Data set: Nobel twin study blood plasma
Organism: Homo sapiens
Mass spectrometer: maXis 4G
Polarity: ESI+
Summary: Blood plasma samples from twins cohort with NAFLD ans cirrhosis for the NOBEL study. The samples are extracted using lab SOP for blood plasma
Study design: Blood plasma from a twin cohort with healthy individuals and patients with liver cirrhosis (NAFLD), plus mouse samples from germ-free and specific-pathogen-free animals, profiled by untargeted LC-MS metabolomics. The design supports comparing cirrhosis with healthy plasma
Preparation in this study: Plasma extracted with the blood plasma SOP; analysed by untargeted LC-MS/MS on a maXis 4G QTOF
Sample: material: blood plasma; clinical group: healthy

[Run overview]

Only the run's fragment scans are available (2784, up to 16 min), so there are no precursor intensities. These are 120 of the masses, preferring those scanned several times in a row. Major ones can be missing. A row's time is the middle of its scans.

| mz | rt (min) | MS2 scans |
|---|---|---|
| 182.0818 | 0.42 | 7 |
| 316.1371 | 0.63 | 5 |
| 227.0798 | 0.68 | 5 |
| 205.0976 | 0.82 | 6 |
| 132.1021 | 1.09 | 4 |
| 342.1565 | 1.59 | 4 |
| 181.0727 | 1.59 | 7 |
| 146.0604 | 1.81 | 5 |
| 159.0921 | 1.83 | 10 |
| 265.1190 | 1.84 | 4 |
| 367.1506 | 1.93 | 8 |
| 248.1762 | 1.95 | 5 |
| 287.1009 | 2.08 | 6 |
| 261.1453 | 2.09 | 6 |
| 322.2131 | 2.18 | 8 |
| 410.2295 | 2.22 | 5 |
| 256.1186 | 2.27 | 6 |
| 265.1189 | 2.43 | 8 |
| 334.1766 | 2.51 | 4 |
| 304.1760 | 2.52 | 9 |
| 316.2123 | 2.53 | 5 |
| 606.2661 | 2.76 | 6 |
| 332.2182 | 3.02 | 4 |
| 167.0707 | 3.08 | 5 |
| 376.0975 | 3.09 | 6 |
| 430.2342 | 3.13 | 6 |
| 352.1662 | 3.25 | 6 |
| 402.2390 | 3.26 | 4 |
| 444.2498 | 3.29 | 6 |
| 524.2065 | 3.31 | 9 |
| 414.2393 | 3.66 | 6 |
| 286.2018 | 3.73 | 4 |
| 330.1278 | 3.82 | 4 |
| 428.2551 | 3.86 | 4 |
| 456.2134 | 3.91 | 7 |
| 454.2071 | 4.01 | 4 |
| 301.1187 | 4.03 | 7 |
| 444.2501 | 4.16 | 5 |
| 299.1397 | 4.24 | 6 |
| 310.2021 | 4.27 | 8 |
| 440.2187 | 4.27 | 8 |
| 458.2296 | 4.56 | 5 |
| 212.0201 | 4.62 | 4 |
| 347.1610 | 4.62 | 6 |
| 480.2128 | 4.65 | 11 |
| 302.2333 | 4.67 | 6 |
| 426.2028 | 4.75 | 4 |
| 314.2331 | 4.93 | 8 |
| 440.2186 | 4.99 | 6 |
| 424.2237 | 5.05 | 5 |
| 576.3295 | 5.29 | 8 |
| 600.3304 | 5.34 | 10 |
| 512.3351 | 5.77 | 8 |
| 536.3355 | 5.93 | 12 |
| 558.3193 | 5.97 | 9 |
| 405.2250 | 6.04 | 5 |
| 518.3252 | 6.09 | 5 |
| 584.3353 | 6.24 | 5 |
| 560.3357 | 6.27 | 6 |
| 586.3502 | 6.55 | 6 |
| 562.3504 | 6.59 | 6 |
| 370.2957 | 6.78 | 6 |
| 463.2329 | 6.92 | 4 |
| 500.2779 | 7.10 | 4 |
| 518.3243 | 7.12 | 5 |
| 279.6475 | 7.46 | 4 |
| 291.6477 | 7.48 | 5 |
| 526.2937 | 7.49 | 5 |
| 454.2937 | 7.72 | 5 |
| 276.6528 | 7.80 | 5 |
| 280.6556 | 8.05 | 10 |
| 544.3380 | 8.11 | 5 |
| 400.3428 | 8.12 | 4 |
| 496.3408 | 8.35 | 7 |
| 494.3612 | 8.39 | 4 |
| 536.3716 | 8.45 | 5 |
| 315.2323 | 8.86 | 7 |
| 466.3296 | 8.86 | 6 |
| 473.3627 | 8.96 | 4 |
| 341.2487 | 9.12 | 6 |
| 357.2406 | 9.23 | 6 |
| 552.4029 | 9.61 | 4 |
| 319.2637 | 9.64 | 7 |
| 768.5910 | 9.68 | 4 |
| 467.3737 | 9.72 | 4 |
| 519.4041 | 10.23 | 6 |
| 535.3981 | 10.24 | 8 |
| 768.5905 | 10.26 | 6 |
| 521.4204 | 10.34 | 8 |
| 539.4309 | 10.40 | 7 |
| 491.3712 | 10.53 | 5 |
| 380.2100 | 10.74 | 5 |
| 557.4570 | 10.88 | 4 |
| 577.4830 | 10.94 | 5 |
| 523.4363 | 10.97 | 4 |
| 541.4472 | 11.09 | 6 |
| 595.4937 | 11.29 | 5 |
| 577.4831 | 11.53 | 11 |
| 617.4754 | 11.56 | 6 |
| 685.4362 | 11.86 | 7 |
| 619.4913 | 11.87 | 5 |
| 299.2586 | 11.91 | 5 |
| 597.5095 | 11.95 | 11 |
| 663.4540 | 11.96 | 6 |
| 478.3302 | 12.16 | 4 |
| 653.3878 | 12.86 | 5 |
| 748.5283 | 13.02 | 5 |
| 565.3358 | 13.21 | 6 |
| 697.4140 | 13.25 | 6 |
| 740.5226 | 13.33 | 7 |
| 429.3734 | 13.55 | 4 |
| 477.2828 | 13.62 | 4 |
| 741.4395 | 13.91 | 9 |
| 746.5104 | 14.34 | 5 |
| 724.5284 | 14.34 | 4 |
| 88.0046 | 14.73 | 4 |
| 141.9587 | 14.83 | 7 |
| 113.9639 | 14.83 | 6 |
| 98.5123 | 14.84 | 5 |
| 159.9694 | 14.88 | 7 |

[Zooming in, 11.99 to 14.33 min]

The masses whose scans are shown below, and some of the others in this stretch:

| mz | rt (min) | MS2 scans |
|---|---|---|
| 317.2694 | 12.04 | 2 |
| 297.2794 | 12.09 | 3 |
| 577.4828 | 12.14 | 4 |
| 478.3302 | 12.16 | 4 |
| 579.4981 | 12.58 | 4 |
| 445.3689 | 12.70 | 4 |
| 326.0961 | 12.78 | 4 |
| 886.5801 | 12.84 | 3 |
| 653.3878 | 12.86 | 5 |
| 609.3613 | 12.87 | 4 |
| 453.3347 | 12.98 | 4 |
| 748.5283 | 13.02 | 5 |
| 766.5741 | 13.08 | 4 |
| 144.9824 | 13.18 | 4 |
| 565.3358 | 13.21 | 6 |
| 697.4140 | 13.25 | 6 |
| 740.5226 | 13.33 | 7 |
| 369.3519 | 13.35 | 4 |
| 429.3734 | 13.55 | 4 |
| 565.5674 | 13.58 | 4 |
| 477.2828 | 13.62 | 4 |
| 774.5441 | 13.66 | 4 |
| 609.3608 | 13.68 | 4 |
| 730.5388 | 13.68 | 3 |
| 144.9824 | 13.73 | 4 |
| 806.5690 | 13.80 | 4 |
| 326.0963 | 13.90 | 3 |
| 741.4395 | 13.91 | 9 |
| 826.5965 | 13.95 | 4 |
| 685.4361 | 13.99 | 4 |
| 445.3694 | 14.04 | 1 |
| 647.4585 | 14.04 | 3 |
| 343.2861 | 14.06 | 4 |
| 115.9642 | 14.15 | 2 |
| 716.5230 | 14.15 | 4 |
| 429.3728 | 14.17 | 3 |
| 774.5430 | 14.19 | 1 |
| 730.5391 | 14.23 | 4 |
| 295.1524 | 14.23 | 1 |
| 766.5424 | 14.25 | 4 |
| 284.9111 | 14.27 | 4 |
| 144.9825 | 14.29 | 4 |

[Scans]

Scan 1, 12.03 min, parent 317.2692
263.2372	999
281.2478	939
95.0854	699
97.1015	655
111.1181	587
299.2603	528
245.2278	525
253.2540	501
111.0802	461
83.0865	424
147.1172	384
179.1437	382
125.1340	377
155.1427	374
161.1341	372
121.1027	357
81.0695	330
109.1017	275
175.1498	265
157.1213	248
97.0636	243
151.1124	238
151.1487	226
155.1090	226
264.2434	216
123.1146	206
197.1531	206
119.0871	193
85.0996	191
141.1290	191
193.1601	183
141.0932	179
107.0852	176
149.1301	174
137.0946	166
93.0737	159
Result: Likely formula C18H36O4 ([M+H]+, ion C18H37O4+).
Chance of each structure for C18H36O4 [M+H]+:
9,10-Dihydroxystearic acid, CCCCCCCCC(O)C(O)CCCCCCCC(=O)O, p=7%
9,18-dihydroxyoctadecanoic acid, O=C(O)CCCCCCCC(O)CCCCCCCCCO, p=3%
something else, p=90%
Peak assignments:
81.0695 C6H9+
83.0865 C6H11+
95.0854 C7H11+
97.1015 C7H13+
107.0852 C8H11+
109.1017 C8H13+
111.0802 C7H11O+
147.1172 C11H15+
151.1124 C10H15O+
151.1487 C11H19+
155.1427 C10H19O+
245.2278 C18H29+
253.2540 C17H33O+ loss of CH2O2 + H2O
263.2372 C18H31O+ loss of 3 H2O
281.2478 C18H33O2+ loss of 2 H2O

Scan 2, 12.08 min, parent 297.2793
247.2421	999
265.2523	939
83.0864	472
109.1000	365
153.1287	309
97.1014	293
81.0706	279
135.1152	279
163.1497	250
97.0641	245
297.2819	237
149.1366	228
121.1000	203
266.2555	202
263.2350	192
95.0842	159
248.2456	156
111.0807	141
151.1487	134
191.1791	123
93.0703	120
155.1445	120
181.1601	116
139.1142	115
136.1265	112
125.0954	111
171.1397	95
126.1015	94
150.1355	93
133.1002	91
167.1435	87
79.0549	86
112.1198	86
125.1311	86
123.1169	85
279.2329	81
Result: The ion is C19H37O2+.
Peak assignments:
79.0549 C6H7+
81.0706 C6H9+
83.0864 C6H11+
93.0703 C7H9+
97.0641 C6H9O+
97.1014 C7H13+
111.0807 C7H11O+
123.1169 C9H15+
125.0954 C8H13O+
151.1487 C11H19+
167.1435 C11H19O+
247.2421 C18H31+
265.2523 C18H33O+ loss of CH4O
297.2819 C19H37O2+ precursor

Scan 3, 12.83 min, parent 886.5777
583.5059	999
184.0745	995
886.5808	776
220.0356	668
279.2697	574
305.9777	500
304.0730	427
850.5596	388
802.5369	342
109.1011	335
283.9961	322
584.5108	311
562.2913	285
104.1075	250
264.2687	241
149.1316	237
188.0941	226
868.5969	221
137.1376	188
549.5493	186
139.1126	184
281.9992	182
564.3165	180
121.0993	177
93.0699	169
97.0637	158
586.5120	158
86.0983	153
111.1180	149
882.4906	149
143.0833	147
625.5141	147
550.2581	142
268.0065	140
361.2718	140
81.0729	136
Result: Ion formula probably C47H85NO12P+. This scan alone may not settle the call.
Peak assignments:
93.0699 C7H9+
109.1011 C8H13+
111.1180 C8H15+
139.1126 C9H15O+
184.0745 C5H15NO4P+
264.2687 C18H34N+
268.0065 C3H11NO11P+
283.9961 C10H7NO7P+
304.0730 C15H15NO4P+
305.9777 C9H7O10P+•
562.2913 C27H47O10P+•
850.5596 C47H81NO10P+ loss of 2 H2O
886.5808 C47H85NO12P+ precursor

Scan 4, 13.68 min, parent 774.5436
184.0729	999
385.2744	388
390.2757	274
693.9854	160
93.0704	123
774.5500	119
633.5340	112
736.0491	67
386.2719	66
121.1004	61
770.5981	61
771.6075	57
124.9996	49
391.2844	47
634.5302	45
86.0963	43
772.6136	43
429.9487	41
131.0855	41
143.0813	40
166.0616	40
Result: The ion is C45H77NO7P+. Likely class: Glycerophospholipids.
Peak assignments:
86.0963 C5H12N+
93.0704 C7H9+
121.1004 C9H13+
124.9996 C2H6O4P+
131.0855 C10H11+
184.0729 C5H15NO4P+
385.2744 C25H37O3+
391.2844 C24H39O4+
774.5500 C45H77NO7P+ precursor

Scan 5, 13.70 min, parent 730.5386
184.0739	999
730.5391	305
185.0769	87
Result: The ion is C40H77NO8P+. Likely class: Glycerophospholipids. This scan alone may not settle the call.
Peak assignments:
184.0739 C5H15NO4P+
730.5391 C40H77NO8P+ precursor

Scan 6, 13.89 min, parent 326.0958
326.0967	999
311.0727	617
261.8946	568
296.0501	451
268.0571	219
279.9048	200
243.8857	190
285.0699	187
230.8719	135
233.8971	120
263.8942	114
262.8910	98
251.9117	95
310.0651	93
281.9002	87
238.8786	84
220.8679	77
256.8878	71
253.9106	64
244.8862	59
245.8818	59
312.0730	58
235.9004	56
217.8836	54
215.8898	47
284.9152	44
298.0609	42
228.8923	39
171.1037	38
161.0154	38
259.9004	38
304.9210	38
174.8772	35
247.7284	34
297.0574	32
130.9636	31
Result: Ion formula probably C17H16N3O2S+.

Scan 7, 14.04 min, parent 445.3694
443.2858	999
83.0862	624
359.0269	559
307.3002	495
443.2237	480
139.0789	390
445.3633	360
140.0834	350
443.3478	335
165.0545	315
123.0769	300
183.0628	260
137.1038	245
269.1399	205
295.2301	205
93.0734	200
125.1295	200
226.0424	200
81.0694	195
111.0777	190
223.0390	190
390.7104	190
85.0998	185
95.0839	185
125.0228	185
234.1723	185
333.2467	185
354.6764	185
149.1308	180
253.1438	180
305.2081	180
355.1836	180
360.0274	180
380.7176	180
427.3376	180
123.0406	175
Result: Ion formula probably C29H49O3+. This scan alone may not settle the call. Some main peaks are unassigned, so the spectrum may be mixed.

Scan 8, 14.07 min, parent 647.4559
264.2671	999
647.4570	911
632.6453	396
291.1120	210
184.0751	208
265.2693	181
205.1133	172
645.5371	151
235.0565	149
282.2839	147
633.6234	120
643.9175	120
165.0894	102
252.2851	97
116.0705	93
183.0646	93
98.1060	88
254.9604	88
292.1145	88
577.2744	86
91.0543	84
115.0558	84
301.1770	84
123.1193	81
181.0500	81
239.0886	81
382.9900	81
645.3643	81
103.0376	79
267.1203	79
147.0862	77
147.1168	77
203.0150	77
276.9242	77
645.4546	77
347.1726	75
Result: Low-mass fragments fit 147.1168 C11H15+, 116.0705 C5H10NO2+, 91.0543 C7H7+. No confident formula. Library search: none.

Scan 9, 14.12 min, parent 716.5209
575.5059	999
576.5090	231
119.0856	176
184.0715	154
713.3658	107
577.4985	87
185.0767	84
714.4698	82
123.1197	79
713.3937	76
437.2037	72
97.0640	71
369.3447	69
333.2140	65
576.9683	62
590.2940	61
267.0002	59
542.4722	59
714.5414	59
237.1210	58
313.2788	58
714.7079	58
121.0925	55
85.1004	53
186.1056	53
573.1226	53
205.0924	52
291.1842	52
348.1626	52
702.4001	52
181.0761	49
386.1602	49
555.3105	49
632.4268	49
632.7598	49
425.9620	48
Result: The ion is C39H75NO8P+. Likely class: Glycerophospholipids. This scan alone may not settle the call.
Peak assignments:
85.1004 C6H13+
97.0640 C6H9O+
119.0856 C9H11+
542.4722 C32H65NO3P+
575.5059 C37H67O4+

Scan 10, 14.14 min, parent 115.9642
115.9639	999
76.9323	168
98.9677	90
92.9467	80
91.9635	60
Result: Reads as inorganic or metal-containing ion.

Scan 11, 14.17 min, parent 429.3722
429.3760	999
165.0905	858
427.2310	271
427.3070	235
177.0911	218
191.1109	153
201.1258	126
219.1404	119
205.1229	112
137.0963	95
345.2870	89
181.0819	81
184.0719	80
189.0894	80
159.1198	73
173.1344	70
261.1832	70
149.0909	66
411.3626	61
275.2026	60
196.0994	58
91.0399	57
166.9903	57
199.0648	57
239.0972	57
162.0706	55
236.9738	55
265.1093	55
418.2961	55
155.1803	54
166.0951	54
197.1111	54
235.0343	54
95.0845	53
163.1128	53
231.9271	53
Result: Low-mass fragments fit 137.0963 C9H13O+. No confident formula. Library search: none.

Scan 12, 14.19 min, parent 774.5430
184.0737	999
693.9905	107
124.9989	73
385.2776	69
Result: Ion formula probably C45H77NO7P+. Likely class: Glycerophospholipids.
Peak assignments:
184.0737 C5H15NO4P+

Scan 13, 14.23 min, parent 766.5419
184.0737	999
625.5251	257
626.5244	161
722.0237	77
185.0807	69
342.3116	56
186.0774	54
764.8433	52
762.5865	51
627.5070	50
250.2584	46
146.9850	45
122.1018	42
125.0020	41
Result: The ion is C43H77NO8P+. Likely class: Glycerophospholipids. This scan alone may not settle the call.
Peak assignments:
146.9850 C4H4O4P+
184.0737 C5H15NO4P+
185.0807 C9H13O4+

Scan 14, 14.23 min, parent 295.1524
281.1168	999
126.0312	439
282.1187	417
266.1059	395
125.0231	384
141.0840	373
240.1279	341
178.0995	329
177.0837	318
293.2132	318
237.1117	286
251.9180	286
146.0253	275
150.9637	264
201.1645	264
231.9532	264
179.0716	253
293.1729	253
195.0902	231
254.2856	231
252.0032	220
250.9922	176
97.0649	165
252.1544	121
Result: Low-mass fragments fit 125.0231 C6H5O3+, 97.0649 C6H9O+. No confident formula. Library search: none.

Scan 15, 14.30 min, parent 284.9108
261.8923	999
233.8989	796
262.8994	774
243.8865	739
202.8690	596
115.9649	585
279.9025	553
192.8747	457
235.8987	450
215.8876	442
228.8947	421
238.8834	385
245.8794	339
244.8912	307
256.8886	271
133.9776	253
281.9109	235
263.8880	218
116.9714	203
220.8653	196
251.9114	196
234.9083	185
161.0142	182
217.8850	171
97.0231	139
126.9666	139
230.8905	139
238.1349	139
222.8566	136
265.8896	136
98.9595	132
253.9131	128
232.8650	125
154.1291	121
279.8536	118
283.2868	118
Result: Reads as inorganic or metal-containing ion.

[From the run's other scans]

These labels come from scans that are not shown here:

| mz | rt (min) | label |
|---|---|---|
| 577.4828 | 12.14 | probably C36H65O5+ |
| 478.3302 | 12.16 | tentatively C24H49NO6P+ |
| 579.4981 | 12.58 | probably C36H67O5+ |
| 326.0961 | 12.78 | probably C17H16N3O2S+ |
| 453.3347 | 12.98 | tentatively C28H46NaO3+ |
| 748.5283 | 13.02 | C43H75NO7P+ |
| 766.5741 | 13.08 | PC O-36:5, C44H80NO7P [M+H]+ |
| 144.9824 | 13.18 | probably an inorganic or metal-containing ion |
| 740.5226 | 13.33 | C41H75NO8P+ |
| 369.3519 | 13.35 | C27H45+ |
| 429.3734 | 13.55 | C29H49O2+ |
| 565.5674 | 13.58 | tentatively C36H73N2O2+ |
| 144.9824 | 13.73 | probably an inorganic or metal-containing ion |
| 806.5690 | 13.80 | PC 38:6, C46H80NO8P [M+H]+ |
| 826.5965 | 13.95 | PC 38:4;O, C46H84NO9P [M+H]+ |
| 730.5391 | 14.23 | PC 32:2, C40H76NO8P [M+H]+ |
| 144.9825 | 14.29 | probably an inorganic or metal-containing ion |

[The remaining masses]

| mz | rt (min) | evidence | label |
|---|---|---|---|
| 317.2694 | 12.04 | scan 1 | probably C18H36O4 [M+H]+ |
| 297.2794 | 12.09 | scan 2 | C19H37O2+ |
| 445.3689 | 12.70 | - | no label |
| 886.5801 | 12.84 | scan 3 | tentatively C47H85NO12P+ |
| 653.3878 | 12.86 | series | likely an ethoxylated polymer, one of a series with steps of C2H4O |
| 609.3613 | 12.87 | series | likely an ethoxylated polymer, one of a series with steps of C2H4O |
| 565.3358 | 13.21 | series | likely an ethoxylated polymer, one of a series with steps of C2H4O |
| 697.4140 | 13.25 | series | likely an ethoxylated polymer, one of a series with steps of C2H4O |
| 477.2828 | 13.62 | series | likely an ethoxylated polymer, one of a series with steps of C2H4O |
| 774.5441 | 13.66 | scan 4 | C45H77NO7P+ |
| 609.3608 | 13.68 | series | likely an ethoxylated polymer, one of a series with steps of C2H4O |
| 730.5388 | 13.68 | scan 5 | probably C40H77NO8P+ |
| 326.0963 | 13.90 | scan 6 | tentatively C17H16N3O2S+ |
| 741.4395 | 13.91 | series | likely an ethoxylated polymer, one of a series with steps of C2H4O |
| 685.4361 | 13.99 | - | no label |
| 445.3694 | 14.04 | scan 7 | tentatively C29H49O3+ (the spectrum may be mixed) |
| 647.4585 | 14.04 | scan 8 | no label |
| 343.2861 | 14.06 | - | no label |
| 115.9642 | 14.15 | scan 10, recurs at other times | probably an inorganic or metal-containing ion (perhaps background, or a peak's tail) |
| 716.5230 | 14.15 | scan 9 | probably C39H75NO8P+ |
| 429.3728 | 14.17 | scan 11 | no label |
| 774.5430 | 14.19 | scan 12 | tentatively C45H77NO7P+ |
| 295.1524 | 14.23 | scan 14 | no label |
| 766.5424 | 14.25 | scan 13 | probably C43H77NO8P+ |
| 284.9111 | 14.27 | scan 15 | probably an inorganic or metal-containing ion |